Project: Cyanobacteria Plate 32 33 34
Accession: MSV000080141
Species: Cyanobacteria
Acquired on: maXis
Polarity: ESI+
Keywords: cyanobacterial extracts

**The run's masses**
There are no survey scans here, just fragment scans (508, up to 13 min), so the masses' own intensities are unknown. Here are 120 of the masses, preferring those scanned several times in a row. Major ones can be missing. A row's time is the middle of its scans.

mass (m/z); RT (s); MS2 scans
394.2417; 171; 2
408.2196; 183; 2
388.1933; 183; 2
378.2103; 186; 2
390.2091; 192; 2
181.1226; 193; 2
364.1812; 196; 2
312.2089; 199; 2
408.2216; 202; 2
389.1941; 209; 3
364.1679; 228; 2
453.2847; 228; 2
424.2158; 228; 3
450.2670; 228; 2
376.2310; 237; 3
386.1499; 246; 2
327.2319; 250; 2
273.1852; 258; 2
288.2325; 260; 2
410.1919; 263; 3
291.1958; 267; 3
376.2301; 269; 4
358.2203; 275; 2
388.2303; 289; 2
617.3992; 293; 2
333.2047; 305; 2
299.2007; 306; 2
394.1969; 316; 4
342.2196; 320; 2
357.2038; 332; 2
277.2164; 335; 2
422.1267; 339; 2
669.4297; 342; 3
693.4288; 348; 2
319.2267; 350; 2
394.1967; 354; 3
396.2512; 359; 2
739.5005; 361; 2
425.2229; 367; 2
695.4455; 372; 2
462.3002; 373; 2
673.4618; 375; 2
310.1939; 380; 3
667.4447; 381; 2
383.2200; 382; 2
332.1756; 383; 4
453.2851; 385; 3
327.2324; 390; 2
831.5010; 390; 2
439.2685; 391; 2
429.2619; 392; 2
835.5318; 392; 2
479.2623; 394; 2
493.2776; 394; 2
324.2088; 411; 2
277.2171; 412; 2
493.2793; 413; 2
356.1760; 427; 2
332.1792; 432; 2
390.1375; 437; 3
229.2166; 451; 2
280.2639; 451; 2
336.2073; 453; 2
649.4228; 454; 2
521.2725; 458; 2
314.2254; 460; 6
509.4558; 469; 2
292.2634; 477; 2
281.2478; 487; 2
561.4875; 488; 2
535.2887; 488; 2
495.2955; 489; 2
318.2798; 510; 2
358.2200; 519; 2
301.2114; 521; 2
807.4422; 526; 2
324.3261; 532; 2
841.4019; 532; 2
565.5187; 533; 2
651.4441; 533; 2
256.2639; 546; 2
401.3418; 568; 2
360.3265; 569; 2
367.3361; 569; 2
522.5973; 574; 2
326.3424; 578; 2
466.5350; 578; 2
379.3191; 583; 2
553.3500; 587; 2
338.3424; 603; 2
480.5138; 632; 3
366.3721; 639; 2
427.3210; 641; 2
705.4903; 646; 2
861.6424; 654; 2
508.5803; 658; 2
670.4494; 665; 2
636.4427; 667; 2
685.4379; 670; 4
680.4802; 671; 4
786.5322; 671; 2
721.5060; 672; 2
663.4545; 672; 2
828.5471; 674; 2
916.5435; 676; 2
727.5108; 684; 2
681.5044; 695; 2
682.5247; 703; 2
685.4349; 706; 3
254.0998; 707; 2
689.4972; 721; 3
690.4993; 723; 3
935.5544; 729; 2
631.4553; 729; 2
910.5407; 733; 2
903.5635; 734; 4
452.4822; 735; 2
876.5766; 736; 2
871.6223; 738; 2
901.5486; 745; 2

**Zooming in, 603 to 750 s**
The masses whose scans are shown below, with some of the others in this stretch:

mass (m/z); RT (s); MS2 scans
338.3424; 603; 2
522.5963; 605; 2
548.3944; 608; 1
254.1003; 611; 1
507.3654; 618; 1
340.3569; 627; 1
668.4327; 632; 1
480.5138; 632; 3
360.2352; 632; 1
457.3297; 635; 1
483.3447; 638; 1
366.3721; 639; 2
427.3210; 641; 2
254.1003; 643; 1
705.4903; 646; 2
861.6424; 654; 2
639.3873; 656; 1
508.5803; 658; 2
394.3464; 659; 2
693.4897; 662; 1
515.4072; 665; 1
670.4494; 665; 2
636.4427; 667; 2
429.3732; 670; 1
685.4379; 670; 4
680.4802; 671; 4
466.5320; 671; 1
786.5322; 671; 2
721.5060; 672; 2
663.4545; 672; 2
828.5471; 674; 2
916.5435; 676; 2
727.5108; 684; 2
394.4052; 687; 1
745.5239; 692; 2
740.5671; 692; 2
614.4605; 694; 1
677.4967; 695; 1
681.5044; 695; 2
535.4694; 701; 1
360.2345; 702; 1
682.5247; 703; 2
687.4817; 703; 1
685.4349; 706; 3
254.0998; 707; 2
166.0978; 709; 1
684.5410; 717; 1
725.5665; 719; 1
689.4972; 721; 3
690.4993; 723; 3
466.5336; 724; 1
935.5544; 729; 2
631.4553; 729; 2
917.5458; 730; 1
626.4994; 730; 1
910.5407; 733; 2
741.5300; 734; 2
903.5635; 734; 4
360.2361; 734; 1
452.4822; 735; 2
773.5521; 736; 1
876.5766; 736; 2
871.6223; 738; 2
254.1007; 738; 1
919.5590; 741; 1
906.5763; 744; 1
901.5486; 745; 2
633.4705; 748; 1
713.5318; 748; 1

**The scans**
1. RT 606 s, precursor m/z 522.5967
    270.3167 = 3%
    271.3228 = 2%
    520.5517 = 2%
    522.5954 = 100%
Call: The ion is C36H76N+.

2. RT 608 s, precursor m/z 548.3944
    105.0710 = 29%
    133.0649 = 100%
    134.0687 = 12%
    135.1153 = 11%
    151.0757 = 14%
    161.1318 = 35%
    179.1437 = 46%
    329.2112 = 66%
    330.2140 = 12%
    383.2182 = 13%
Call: Ion C32H54NO6+, likely [M+NH4]+ of C32H50O6; structure open.
Peak formulas, by exact mass: 133.0649: C9H9O+; 151.0757: C9H11O2+; 161.1318: C12H17+; 179.1437: C12H19O+; 329.2112: C21H29O3+

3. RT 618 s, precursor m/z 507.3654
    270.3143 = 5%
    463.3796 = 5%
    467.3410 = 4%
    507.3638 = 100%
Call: Best ion formula, uncertain: C28H52NaO6+. This scan alone may not settle the call.

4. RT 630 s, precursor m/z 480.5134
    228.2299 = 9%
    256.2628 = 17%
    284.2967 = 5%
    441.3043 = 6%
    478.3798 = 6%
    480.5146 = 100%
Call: Best ion formula, uncertain: C32H66NO+. This scan alone may not settle the call.

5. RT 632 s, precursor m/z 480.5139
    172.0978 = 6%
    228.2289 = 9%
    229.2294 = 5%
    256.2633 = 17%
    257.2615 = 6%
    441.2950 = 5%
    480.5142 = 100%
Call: The ion is C32H66NO+. This scan alone may not settle the call.

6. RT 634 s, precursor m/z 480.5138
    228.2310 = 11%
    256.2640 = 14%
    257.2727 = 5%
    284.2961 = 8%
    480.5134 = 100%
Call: Ion C32H66NO+, likely [M+H]+ of C32H65NO; structure open.
Peak formulas, by exact mass: 228.2310: C14H30NO+; 256.2640: C16H34NO+; 284.2961: C18H38NO+ (loss of C14H28); 480.5134: C32H66NO+ precursor
Possible structures for C32H65NO [M+H]+ (probability): N-octadecyltetradecanamide, CCCCCCCCCCCCCCCCCCNC(=O)CCCCCCCCCCCCC (28%); N-hexadecylhexadecanamide, CCCCCCCCCCCCCCCCNC(=O)CCCCCCCCCCCCCCC (24%); N-tetradecyloctadecanamide, CCCCCCCCCCCCCCCCCC(=O)NCCCCCCCCCCCCCC (7%); other (41%)

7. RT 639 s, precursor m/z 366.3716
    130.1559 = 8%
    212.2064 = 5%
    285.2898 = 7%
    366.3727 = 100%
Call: Best ion formula, uncertain: C24H48NO+. This scan alone may not settle the call.

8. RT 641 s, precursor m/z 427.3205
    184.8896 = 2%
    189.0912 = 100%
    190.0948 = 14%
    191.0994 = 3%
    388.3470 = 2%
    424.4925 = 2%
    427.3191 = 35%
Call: Best ion formula, uncertain: C28H43O3+. This scan alone may not settle the call.
Peak formulas, by exact mass: 189.0912: C12H13O2+; 427.3191: C28H43O3+ precursor

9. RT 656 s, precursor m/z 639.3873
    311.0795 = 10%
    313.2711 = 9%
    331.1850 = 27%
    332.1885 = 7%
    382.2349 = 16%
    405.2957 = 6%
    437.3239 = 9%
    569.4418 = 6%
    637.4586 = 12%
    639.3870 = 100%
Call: The ion is C36H56NaO8+. This scan alone may not settle the call.

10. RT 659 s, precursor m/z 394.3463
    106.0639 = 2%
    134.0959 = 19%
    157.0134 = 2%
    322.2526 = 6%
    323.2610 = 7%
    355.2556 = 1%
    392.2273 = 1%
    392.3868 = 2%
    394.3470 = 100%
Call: [M+H]+ of C28H43N; best candidate, uncertain: DODPA, CC(C)(C)CC(C)(C)c1ccc(Nc2ccc(C(C)(C)CC(C)(C)C)cc2)cc1. Class: Benzene and substituted derivatives.
Peak formulas, by exact mass: 134.0959: C9H12N+; 322.2526: C23H32N+ (loss of C5H12); 323.2610: C23H33N+•; 394.3470: C28H44N+ precursor
Possible structures for C28H43N [M+H]+ (probability): DODPA, CC(C)(C)CC(C)(C)c1ccc(Nc2ccc(C(C)(C)CC(C)(C)C)cc2)cc1 (68%); CCCCCC(C)(C)c1ccc(Nc2ccc(C(C)(C)CCCCC)cc2)cc1 (12%); CCC(C)(C)C(C)(C)c1ccc(Nc2ccc(C(C)(C)C(C)(C)CC)cc2)cc1 (4%); other (16%)

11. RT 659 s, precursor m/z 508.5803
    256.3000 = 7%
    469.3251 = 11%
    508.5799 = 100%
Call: Best ion formula, uncertain: C35H74N+. This scan alone may not settle the call.

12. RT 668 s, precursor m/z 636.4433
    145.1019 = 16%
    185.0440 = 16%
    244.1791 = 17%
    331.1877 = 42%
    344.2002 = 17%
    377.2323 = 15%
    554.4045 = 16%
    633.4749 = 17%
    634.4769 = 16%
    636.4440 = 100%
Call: Low-mass fragments fit 145.1019 C11H13+.

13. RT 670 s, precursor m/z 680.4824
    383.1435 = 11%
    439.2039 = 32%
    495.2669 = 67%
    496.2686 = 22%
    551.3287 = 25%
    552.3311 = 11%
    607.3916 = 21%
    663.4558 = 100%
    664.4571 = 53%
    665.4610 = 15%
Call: Likely Tris(2,4-di-tert-butylphenyl)phosphate, CC(C)(C)c1ccc(OP(=O)(Oc2ccc(C(C)(C)C)cc2C(C)(C)C)Oc2ccc(C(C)(C)C)cc2C(C)(C)C)c(C(C)(C)C)c1 (C42H63O4P, [M+NH4]+). Class: Organic phosphoric acids and derivatives.
Peak formulas, by exact mass: 439.2039: C26H32O4P+; 495.2669: C30H40O4P+ (loss of C12H27N); 551.3287: C34H48O4P+ (loss of C8H19N); 607.3916: C38H56O4P+ (loss of C4H11N); 663.4558: C42H64O4P+ (loss of NH3); 664.4571: C42H65O4P+•
Possible structures for C42H63O4P [M+NH4]+ (probability): Tris(2,4-di-tert-butylphenyl)phosphate, CC(C)(C)c1ccc(OP(=O)(Oc2ccc(C(C)(C)C)cc2C(C)(C)C)Oc2ccc(C(C)(C)C)cc2C(C)(C)C)c(C(C)(C)C)c1 (78%); other (22%)

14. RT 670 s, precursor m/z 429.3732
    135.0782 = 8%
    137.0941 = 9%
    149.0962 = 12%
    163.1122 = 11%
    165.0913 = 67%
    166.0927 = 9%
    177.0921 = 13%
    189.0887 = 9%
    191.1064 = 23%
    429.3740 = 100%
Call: The ion is C29H49O2+. Class: Prenol lipids.
Peak formulas, by exact mass: 149.0962: C10H13O+; 163.1122: C11H15O+; 165.0913: C10H13O2+; 177.0921: C11H13O2+; 191.1064: C12H15O2+; 429.3740: C29H49O2+ precursor
Possible structures for C29H48O2 [M+H]+ (probability): Cc1c(C)c2c(c(C)c1O)CCC(C)(C=CCC(C)CCCC(C)CCCC(C)C)O2 (26%); other (74%)

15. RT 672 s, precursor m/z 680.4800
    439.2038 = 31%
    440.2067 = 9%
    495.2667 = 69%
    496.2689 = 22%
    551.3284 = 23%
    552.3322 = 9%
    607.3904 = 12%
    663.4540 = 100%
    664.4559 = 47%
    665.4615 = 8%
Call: Likely Tris(2,4-di-tert-butylphenyl)phosphate, CC(C)(C)c1ccc(OP(=O)(Oc2ccc(C(C)(C)C)cc2C(C)(C)C)Oc2ccc(C(C)(C)C)cc2C(C)(C)C)c(C(C)(C)C)c1 (C42H63O4P, [M+NH4]+). Class: Organic phosphoric acids and derivatives.
Peak formulas, by exact mass: 439.2038: C26H32O4P+; 495.2667: C30H40O4P+ (loss of C12H27N); 551.3284: C34H48O4P+ (loss of C8H19N); 607.3904: C38H56O4P+ (loss of C4H11N); 663.4540: C42H64O4P+ (loss of NH3)
Possible structures for C42H63O4P [M+NH4]+ (probability): Tris(2,4-di-tert-butylphenyl)phosphate, CC(C)(C)c1ccc(OP(=O)(Oc2ccc(C(C)(C)C)cc2C(C)(C)C)Oc2ccc(C(C)(C)C)cc2C(C)(C)C)c(C(C)(C)C)c1 (84%); other (16%)

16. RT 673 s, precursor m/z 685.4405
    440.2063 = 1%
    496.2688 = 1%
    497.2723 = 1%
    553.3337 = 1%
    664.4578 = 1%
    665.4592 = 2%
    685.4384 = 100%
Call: Appears at about the same time as scan 13, and together they fit one molecule, C42H63O4P, as [M+NH4]+ there and [M+Na]+ here. So this ion is probably C42H63NaO4P+.

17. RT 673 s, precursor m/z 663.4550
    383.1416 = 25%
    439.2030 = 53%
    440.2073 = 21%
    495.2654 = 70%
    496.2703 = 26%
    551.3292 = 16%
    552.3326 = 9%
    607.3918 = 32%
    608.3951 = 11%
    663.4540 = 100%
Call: Appears at about the same time as scan 13, and together they fit one molecule, C42H63O4P, as [M+NH4]+ there and [M+H]+ here. Neutral formula C42H63O4P ([M+H]+); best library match Tris(2,4-di-tert-butylphenyl)phosphate, SMILES C(C)(C)(C)c1ccc(OP(=O)(Oc2ccc(C(C)(C)C)cc2C(C)(C)C)Oc2ccc(C(C)(C)C)cc2C(C)(C)C)c(C(C)(C)C)c1. No standard was run, so an isomer is possible. Class: Organic acids and derivatives / Organic phosphoric acids and derivatives.
Peak formulas, by exact mass: 383.1416: C22H24O4P+; 439.2030: C26H32O4P+; 495.2654: C30H40O4P+ (loss of C12H24); 551.3292: C34H48O4P+ (loss of C8H16); 552.3326: C34H49O4P+•; 607.3918: C38H56O4P+ (loss of C4H8); 663.4540: C42H64O4P+ precursor

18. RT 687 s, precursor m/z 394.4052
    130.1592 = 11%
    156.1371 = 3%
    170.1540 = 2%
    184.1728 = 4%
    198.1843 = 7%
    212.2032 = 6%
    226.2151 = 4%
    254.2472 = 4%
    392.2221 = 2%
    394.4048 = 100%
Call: Ion C26H52NO+, likely [M+H]+ of C26H51NO; structure open. Class: Fatty Acyls.
Peak formulas, by exact mass: 130.1592: C8H20N+; 170.1540: C10H20NO+; 198.1843: C12H24NO+ (loss of C14H28); 226.2151: C14H28NO+ (loss of C12H24); 254.2472: C16H32NO+ (loss of C10H20); 394.4048: C26H52NO+ precursor
Possible structures for C26H51NO [M+H]+ (probability): N-octyloctadec-9-enamide, CCCCCCCCC=CCCCCCCCC(=O)NCCCCCCCC (47%); N,N-dibutyloctadec-9-enamide, CCCCCCCCC=CCCCCCCCC(=O)N(CCCC)CCCC (14%); other (39%)

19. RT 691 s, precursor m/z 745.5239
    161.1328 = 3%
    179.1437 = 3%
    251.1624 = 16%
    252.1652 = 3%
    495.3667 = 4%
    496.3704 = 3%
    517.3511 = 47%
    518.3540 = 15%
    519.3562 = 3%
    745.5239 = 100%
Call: Ion C42H74NaO9+, likely [M+Na]+ of C42H74O9; structure open. Class: Glycerolipids.
Peak formulas, by exact mass: 161.1328: C12H17+; 179.1437: C12H19O+; 745.5239: C42H74NaO9+ precursor

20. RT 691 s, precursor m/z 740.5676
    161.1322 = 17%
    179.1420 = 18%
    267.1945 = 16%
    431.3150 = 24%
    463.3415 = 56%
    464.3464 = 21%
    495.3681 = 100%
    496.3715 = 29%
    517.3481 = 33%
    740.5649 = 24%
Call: Elutes with scan 19, and the two masses fit one molecule, C42H74O9, as [M+Na]+ there and [M+NH4]+ here. That would make the ion C42H78NO9+.
Peak formulas, by exact mass: 161.1322: C12H17+; 179.1420: C12H19O+; 267.1945: C16H27O3+; 463.3415: C28H47O5+; 495.3681: C29H51O6+; 740.5649: C42H78NO9+ precursor

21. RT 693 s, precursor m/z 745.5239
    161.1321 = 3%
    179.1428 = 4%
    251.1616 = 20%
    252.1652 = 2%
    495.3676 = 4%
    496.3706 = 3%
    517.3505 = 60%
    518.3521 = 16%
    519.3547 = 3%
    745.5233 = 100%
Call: Ion C42H74NaO9+, likely [M+Na]+ of C42H74O9; structure open. Class: Glycerolipids.
Peak formulas, by exact mass: 161.1321: C12H17+; 179.1428: C12H19O+; 251.1616: C13H24NaO3+; 745.5233: C42H74NaO9+ precursor

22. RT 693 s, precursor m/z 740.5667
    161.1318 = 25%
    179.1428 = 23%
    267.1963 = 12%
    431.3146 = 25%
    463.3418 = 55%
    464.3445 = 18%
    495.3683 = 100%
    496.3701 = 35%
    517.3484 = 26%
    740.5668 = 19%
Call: Appears at about the same time as scan 19, and together they fit one molecule, C42H74O9, as [M+Na]+ there and [M+NH4]+ here. The ion is then C42H78NO9+.
Peak formulas, by exact mass: 161.1318: C12H17+; 179.1428: C12H19O+; 267.1963: C16H27O3+; 463.3418: C28H47O5+; 495.3683: C29H51O6+; 740.5668: C42H78NO9+ precursor

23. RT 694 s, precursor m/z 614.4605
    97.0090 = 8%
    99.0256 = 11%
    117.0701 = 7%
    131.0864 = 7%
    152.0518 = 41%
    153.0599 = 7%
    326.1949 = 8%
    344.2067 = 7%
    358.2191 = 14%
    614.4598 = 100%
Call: Low-mass fragments fit 131.0864 C10H11+, 117.0701 C9H9+.

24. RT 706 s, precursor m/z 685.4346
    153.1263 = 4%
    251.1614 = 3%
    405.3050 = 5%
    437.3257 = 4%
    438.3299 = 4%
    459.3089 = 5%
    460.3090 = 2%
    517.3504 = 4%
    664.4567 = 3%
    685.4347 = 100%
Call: Best ion formula, uncertain: C42H63NaO4P+. Another ion of the same compound would help confirm this.

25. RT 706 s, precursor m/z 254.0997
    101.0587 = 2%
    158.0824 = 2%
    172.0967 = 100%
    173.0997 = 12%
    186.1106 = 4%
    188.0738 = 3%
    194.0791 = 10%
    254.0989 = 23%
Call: Ion C10H17NNaO5+, likely [M+Na]+ of C10H17NO5; structure open. Class: Carboxylic acids and derivatives.
Peak formulas, by exact mass: 172.0967: C8H14NO3+ (loss of C2H3NaO2); 194.0791: C8H13NNaO3+ (loss of C2H4O2); 254.0989: C10H17NNaO5+ precursor
Possible structures for C10H17NO5 [M+Na]+ (probability): 2-[acetyl(2-acetyloxyethyl)amino]ethyl acetate, CC(=O)OCCN(CCOC(C)=O)C(C)=O (42%); (2-acetamido-3-acetyloxybutyl) acetate, CC(=O)NC(COC(C)=O)C(C)OC(C)=O (4%); CC(=O)OCC(COC(C)=O)N(C)C(C)=O (in silico) (3%); other (51%)

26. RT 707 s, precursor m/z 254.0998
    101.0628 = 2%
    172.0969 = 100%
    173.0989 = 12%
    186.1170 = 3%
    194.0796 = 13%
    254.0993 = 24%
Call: Ion C10H17NNaO5+, likely [M+Na]+ of C10H17NO5; structure open. Class: Carboxylic acids and derivatives.
Peak formulas, by exact mass: 172.0969: C8H14NO3+ (loss of C2H3NaO2); 194.0796: C8H13NNaO3+ (loss of C2H4O2); 254.0993: C10H17NNaO5+ precursor
Possible structures for C10H17NO5 [M+Na]+ (probability): 2-[acetyl(2-acetyloxyethyl)amino]ethyl acetate, CC(=O)OCCN(CCOC(C)=O)C(C)=O (42%); (2-acetamido-3-acetyloxybutyl) acetate, CC(=O)NC(COC(C)=O)C(C)OC(C)=O (4%); CC(=O)OCC(COC(C)=O)N(C)C(C)=O (in silico) (3%); other (51%)

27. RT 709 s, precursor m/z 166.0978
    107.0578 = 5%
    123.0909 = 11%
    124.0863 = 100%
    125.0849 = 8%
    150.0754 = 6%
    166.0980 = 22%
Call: Ion C8H12N3O+, likely [M+H]+ of C8H11N3O; structure open.
Peak formulas, by exact mass: 123.0909: C7H11N2+ (loss of HNCO); 124.0863: C6H10N3+ (loss of C2H2O); 166.0980: C8H12N3O+ precursor
Possible structures for C8H11N3O [M+H]+ (probability): CC(=O)Nc1nc(N)ccc1C (in silico) (9%); CC(=O)Nc1cc(C)cc(N)n1 (in silico) (5%); CC(=O)Nc1ccc(C)c(N)n1 (in silico) (4%); other (82%)

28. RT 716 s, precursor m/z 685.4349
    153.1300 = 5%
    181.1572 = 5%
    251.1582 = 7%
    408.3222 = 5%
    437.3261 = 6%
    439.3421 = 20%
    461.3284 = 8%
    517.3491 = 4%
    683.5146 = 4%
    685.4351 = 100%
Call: Best ion formula, uncertain: C42H63NaO4P+. Another ion of the same compound would help confirm this.

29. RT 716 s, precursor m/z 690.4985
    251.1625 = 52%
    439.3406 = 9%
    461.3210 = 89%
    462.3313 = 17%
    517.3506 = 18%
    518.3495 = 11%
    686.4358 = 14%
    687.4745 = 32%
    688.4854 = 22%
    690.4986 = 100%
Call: Ion C39H70NaO8+, likely [M+Na]+ of C39H70O8; structure open. What was isolated is the M+1 isotope of that ion.

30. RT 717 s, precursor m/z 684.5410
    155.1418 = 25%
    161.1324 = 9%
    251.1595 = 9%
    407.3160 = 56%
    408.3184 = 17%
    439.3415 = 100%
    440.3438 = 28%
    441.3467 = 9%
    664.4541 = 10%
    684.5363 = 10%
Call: Ion C39H74NO8+, likely [M+NH4]+ of C39H70O8; structure open. Another ion of the same compound would help confirm this.
Peak formulas, by exact mass: 161.1324: C12H17+; 407.3160: C25H43O4+; 439.3415: C26H47O5+; 684.5363: C39H74NO8+ precursor

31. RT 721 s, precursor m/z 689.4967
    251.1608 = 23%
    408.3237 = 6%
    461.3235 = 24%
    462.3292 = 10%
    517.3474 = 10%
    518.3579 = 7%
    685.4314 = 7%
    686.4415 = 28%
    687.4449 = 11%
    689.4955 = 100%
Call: Appears at about the same time as scan 30, and together they fit one molecule, C39H70O8, as [M+NH4]+ there and [M+Na]+ here. That would make the ion C39H70NaO8+.
Peak formulas, by exact mass: 251.1608: C13H24NaO3+; 408.3237: C25H44O4+•; 517.3474: C29H50NaO6+ (loss of C10H20O2); 518.3579: C29H51NaO6+•; 689.4955: C39H70NaO8+ precursor

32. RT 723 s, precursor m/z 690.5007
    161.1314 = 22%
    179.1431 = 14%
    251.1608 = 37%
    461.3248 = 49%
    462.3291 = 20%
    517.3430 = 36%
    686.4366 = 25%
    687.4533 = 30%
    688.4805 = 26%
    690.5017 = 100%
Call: Ion C39H70NaO8+, likely [M+Na]+ of C39H70O8; structure open. What was isolated is the M+1 isotope of that ion.

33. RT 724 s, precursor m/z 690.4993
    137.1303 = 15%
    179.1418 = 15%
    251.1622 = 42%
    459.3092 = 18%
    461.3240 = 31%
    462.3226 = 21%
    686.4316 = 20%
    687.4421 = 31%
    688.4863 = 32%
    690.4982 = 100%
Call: Best ion formula, uncertain: C39H70NaO8+. What was isolated is the M+1 isotope of that ion.

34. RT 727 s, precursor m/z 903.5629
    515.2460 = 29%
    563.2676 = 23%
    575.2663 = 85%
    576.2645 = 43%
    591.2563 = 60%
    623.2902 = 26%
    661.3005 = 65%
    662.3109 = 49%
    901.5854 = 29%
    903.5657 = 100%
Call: Best ion formula, uncertain: C55H75N4O7+. This scan alone may not settle the call.
Peak formulas, by exact mass: 563.2676: C34H35N4O4+; 575.2663: C35H35N4O4+; 576.2645: C36H36N2O5+•; 591.2563: C35H35N4O5+; 623.2902: C36H39N4O6+; 661.3005: C39H41N4O6+; 662.3109: C41H44NO7+; 903.5657: C55H75N4O7+ precursor
Possible structures for C55H74N4O7 [M+H]+ (probability): C=Cc1c(C)c2cc3nc(c4c5nc(cc6[nH]c(cc1[nH]2)c(C)c6CC)C(C)=C5C(=O)OC4(O)C(=O)OC)C(CCC(=O)OCC=C(C)CCCC(C)CCCC(C)CCCC(C)C)C3C (13%); C=Cc1c(C)c2cc3nc(c4c5nc(cc6[nH]c(cc1[nH]2)c(C)c6CC)C(C)=C5C1(O)OOC41C(=O)OC)C(CCC(=O)OCC=C(C)CCCC(C)CCCC(C)CCCC(C)C)C3C (5%); other (82%)

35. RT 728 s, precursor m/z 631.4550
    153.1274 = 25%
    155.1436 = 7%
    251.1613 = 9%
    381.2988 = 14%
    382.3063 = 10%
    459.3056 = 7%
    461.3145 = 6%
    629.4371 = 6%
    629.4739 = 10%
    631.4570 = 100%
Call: Low-mass fragments fit 155.1436 C10H19O+.

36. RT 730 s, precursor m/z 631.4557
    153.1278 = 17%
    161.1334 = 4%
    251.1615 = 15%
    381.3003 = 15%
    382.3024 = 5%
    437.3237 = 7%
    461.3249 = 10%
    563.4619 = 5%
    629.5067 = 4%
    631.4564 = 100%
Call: Low-mass fragments fit 161.1334 C12H17+, 153.1278 C10H17O+.

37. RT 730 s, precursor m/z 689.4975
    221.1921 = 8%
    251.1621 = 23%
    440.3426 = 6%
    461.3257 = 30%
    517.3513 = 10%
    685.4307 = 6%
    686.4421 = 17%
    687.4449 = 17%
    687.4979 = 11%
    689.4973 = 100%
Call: This mass peaks at the same time as that of scan 30, and together they fit one molecule, C39H70O8, as [M+NH4]+ there and [M+Na]+ here. The ion is then C39H70NaO8+.

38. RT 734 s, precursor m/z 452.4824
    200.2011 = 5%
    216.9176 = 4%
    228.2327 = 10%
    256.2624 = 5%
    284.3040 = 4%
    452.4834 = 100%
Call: Ion C30H62NO+, likely [M+H]+ of C30H61NO; structure open.
Peak formulas, by exact mass: 200.2011: C12H26NO+; 228.2327: C14H30NO+; 256.2624: C16H34NO+ (loss of C14H28); 452.4834: C30H62NO+ precursor
Possible structures for C30H61NO [M+H]+ (probability): N-octadecyldodecanamide, CCCCCCCCCCCCCCCCCCNC(=O)CCCCCCCCCCC (44%); N-hexadecyltetradecanamide, CCCCCCCCCCCCCCCCNC(=O)CCCCCCCCCCCCC (11%); N-tetradecylhexadecanamide, CCCCCCCCCCCCCCCC(=O)NCCCCCCCCCCCCCC (6%); 2-decyl-3-methylnonadecanamide, CCCCCCCCCCCCCCCCC(C)C(CCCCCCCCCC)C(N)=O (3%); other (36%)

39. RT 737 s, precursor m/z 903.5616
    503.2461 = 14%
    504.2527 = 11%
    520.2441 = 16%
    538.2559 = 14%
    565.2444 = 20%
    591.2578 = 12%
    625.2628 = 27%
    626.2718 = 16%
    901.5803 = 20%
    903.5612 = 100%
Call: Best ion formula, uncertain: C55H75N4O7+. This scan alone may not settle the call.
Peak formulas, by exact mass: 503.2461: C32H31N4O2+; 504.2527: C34H34NO3+; 520.2441: C29H34N3O6+; 565.2444: C33H33N4O5+; 591.2578: C35H35N4O5+; 625.2628: C35H37N4O7+; 626.2718: C35H38N4O7+•; 903.5612: C55H75N4O7+ precursor
Possible structures for C55H74N4O7 [M+H]+ (probability): C=Cc1c(C)c2cc3nc(c4c5nc(cc6[nH]c(cc1[nH]2)c(C)c6CC)C(C)=C5C(=O)OC4(O)C(=O)OC)C(CCC(=O)OCC=C(C)CCCC(C)CCCC(C)CCCC(C)C)C3C (16%); other (84%)

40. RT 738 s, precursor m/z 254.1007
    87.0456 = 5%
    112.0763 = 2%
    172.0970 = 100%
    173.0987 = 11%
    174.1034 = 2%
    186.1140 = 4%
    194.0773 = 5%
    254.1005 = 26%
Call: Ion C10H17NNaO5+, likely [M+Na]+ of C10H17NO5; structure open. Class: Carboxylic acids and derivatives.
Peak formulas, by exact mass: 172.0970: C8H14NO3+ (loss of C2H3NaO2); 194.0773: C8H13NNaO3+ (loss of C2H4O2); 254.1005: C10H17NNaO5+ precursor
Possible structures for C10H17NO5 [M+Na]+ (probability): 2-[acetyl(2-acetyloxyethyl)amino]ethyl acetate, CC(=O)OCCN(CCOC(C)=O)C(C)=O (42%); (2-acetamido-3-acetyloxybutyl) acetate, CC(=O)NC(COC(C)=O)C(C)OC(C)=O (4%); CC(=O)OCC(COC(C)=O)N(C)C(C)=O (in silico) (3%); other (51%)

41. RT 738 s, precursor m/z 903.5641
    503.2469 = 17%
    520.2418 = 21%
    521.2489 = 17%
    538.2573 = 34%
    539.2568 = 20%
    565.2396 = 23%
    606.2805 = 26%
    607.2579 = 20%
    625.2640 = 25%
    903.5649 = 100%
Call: Best ion formula, uncertain: C55H75N4O7+. This scan alone may not settle the call.
Peak formulas, by exact mass: 520.2418: C29H34N3O6+; 521.2489: C29H35N3O6+•; 606.2805: C38H40NO6+; 607.2579: C35H35N4O6+; 625.2640: C35H37N4O7+; 903.5649: C55H75N4O7+ precursor
Possible structures for C55H74N4O7 [M+H]+ (probability): C=Cc1c(C)c2cc3nc(c4c5nc(cc6[nH]c(cc1[nH]2)c(C)c6CC)C(C)=C5C(=O)OC4(O)C(=O)OC)C(CCC(=O)OCC=C(C)CCCC(C)CCCC(C)CCCC(C)C)C3C (14%); other (86%)

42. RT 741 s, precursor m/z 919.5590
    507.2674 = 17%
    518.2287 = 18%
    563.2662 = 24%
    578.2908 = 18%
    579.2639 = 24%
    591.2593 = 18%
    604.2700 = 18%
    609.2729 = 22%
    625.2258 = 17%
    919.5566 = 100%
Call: Best ion formula, uncertain: C55H75N4O8+.
Peak formulas, by exact mass: 578.2908: C37H40NO5+; 579.2639: C36H37NO6+•; 591.2593: C35H35N4O5+; 604.2700: C38H38NO6+; 609.2729: C35H37N4O6+; 625.2258: C34H33N4O8+; 919.5566: C55H75N4O8+ precursor

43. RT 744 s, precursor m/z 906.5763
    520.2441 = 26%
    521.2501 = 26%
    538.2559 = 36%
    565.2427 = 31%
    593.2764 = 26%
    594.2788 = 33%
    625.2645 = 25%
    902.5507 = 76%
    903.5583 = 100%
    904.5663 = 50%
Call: Best ion formula, uncertain: C54H76N5O7+. Another ion of the same compound would help confirm this.
Peak formulas, by exact mass: 520.2441: C29H34N3O6+; 521.2501: C31H37O7+; 565.2427: C33H33N4O5+; 593.2764: C35H37N4O5+; 625.2645: C35H37N4O7+

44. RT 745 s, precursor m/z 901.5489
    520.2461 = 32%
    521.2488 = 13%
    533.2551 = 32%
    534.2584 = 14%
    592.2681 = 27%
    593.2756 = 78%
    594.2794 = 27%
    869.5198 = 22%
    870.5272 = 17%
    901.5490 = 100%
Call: Best ion formula, uncertain: C55H73N4O7+. The call may need more than this one scan.
Peak formulas, by exact mass: 592.2681: C37H38NO6+; 593.2756: C35H37N4O5+; 869.5198: C54H69N4O6+ (loss of CH4O); 870.5272: C54H70N4O6+•; 901.5490: C55H73N4O7+ precursor
Possible structures for C55H72N4O7 [M+H]+ (probability): C=Cc1c(C)c2cc3nc(c4c5[nH]c(cc6nc(cc1[nH]2)C(C=O)=C6CC)c(C)c5C(=O)C4(O)C(=O)OC)C(CCC(=O)OCC=C(C)CCCC(C)CCCC(C)CCCC(C)C)C3C (28%); other (72%)

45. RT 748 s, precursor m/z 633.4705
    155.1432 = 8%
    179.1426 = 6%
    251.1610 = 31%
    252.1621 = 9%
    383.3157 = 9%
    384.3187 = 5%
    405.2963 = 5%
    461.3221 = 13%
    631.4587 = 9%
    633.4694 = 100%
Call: Best ion formula, uncertain: C36H66NaO7+.
Peak formulas, by exact mass: 155.1432: C10H19O+; 179.1426: C12H19O+; 251.1610: C13H24NaO3+; 383.3157: C23H43O4+; 405.2963: C23H42NaO4+; 461.3221: C26H46NaO5+ (loss of C10H20O2); 633.4694: C36H66NaO7+ precursor

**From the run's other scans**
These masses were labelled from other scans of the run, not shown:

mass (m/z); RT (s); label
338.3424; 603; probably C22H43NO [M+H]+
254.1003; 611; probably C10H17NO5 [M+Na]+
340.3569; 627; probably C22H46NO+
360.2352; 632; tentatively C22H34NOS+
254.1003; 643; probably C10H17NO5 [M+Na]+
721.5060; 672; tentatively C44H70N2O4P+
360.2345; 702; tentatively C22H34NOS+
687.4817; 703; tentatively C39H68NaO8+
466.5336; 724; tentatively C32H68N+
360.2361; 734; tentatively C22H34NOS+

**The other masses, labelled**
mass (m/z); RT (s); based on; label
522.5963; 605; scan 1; probably C36H76N+
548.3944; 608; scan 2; probably C32H50O6 [M+NH4]+
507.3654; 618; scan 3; tentatively C28H52NaO6+
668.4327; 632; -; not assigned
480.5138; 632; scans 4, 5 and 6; probably C32H65NO [M+H]+
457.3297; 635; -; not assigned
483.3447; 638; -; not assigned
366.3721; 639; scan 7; tentatively C24H48NO+
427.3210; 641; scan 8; tentatively C28H43O3+
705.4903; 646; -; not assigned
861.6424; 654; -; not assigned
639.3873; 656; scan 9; probably C36H56NaO8+
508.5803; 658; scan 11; tentatively C35H74N+
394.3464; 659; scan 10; tentatively DODPA, C28H43N [M+H]+, usually a lab contaminant
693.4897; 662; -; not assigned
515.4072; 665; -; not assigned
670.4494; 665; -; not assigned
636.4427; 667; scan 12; not assigned
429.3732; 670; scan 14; C29H49O2+
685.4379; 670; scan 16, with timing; probably [M+Na]+ of the molecule that gives 663.4545 (putatively Tris(2,4-di-tert-butylphenyl)phosphate), usually a lab contaminant
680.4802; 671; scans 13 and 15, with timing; probably [M+NH4]+ of the molecule that gives 663.4545 (putatively Tris(2,4-di-tert-butylphenyl)phosphate), usually a lab contaminant
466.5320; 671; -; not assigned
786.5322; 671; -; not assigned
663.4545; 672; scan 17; putatively Tris(2,4-di-tert-butylphenyl)phosphate, C42H63O4P [M+H]+, usually a lab contaminant
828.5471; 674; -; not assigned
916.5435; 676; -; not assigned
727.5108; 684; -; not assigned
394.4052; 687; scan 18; probably C26H51NO [M+H]+
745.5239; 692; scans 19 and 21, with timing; probably [M+Na]+ of the molecule that gives 740.5671 (C42H74O9)
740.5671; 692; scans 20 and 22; probably C42H74O9 [M+NH4]+
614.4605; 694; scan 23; not assigned
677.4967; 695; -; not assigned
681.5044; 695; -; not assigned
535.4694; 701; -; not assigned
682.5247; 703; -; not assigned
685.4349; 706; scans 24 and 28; tentatively C42H63NaO4P+
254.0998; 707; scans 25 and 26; probably C10H17NO5 [M+Na]+
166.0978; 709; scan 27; probably C8H11N3O [M+H]+
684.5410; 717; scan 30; probably C39H70O8 [M+NH4]+
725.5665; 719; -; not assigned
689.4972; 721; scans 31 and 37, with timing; probably [M+Na]+ of the molecule that gives 684.5410 (C39H70O8)
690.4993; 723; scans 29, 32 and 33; perhaps an isotope peak of C39H70NaO8+
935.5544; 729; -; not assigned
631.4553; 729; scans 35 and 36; not assigned
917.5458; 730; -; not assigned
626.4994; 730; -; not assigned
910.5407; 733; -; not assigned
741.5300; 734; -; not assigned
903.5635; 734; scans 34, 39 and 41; tentatively C55H75N4O7+
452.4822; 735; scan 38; probably C30H61NO [M+H]+
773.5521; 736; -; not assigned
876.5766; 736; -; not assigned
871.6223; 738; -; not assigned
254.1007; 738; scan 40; probably C10H17NO5 [M+Na]+
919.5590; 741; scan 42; tentatively C55H75N4O8+
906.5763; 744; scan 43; tentatively C54H76N5O7+
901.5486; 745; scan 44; tentatively C55H73N4O7+
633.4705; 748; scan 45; tentatively C36H66NaO7+
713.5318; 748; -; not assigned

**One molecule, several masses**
- At 672 s, 3 masses probably come from one molecule, putatively Tris(2,4-di-tert-butylphenyl)phosphate (C42H63O4P), usually a lab contaminant: 663.4545 [M+H]+, 685.4379 [M+Na]+ and 680.4802 [M+NH4]+.
- At 692 s, 2 masses probably come from one molecule, C42H74O9: 740.5671 [M+NH4]+ and 745.5239 [M+Na]+.
- At 717 s, 2 masses probably come from one molecule, C39H70O8: 684.5410 [M+NH4]+ and 689.4972 [M+Na]+.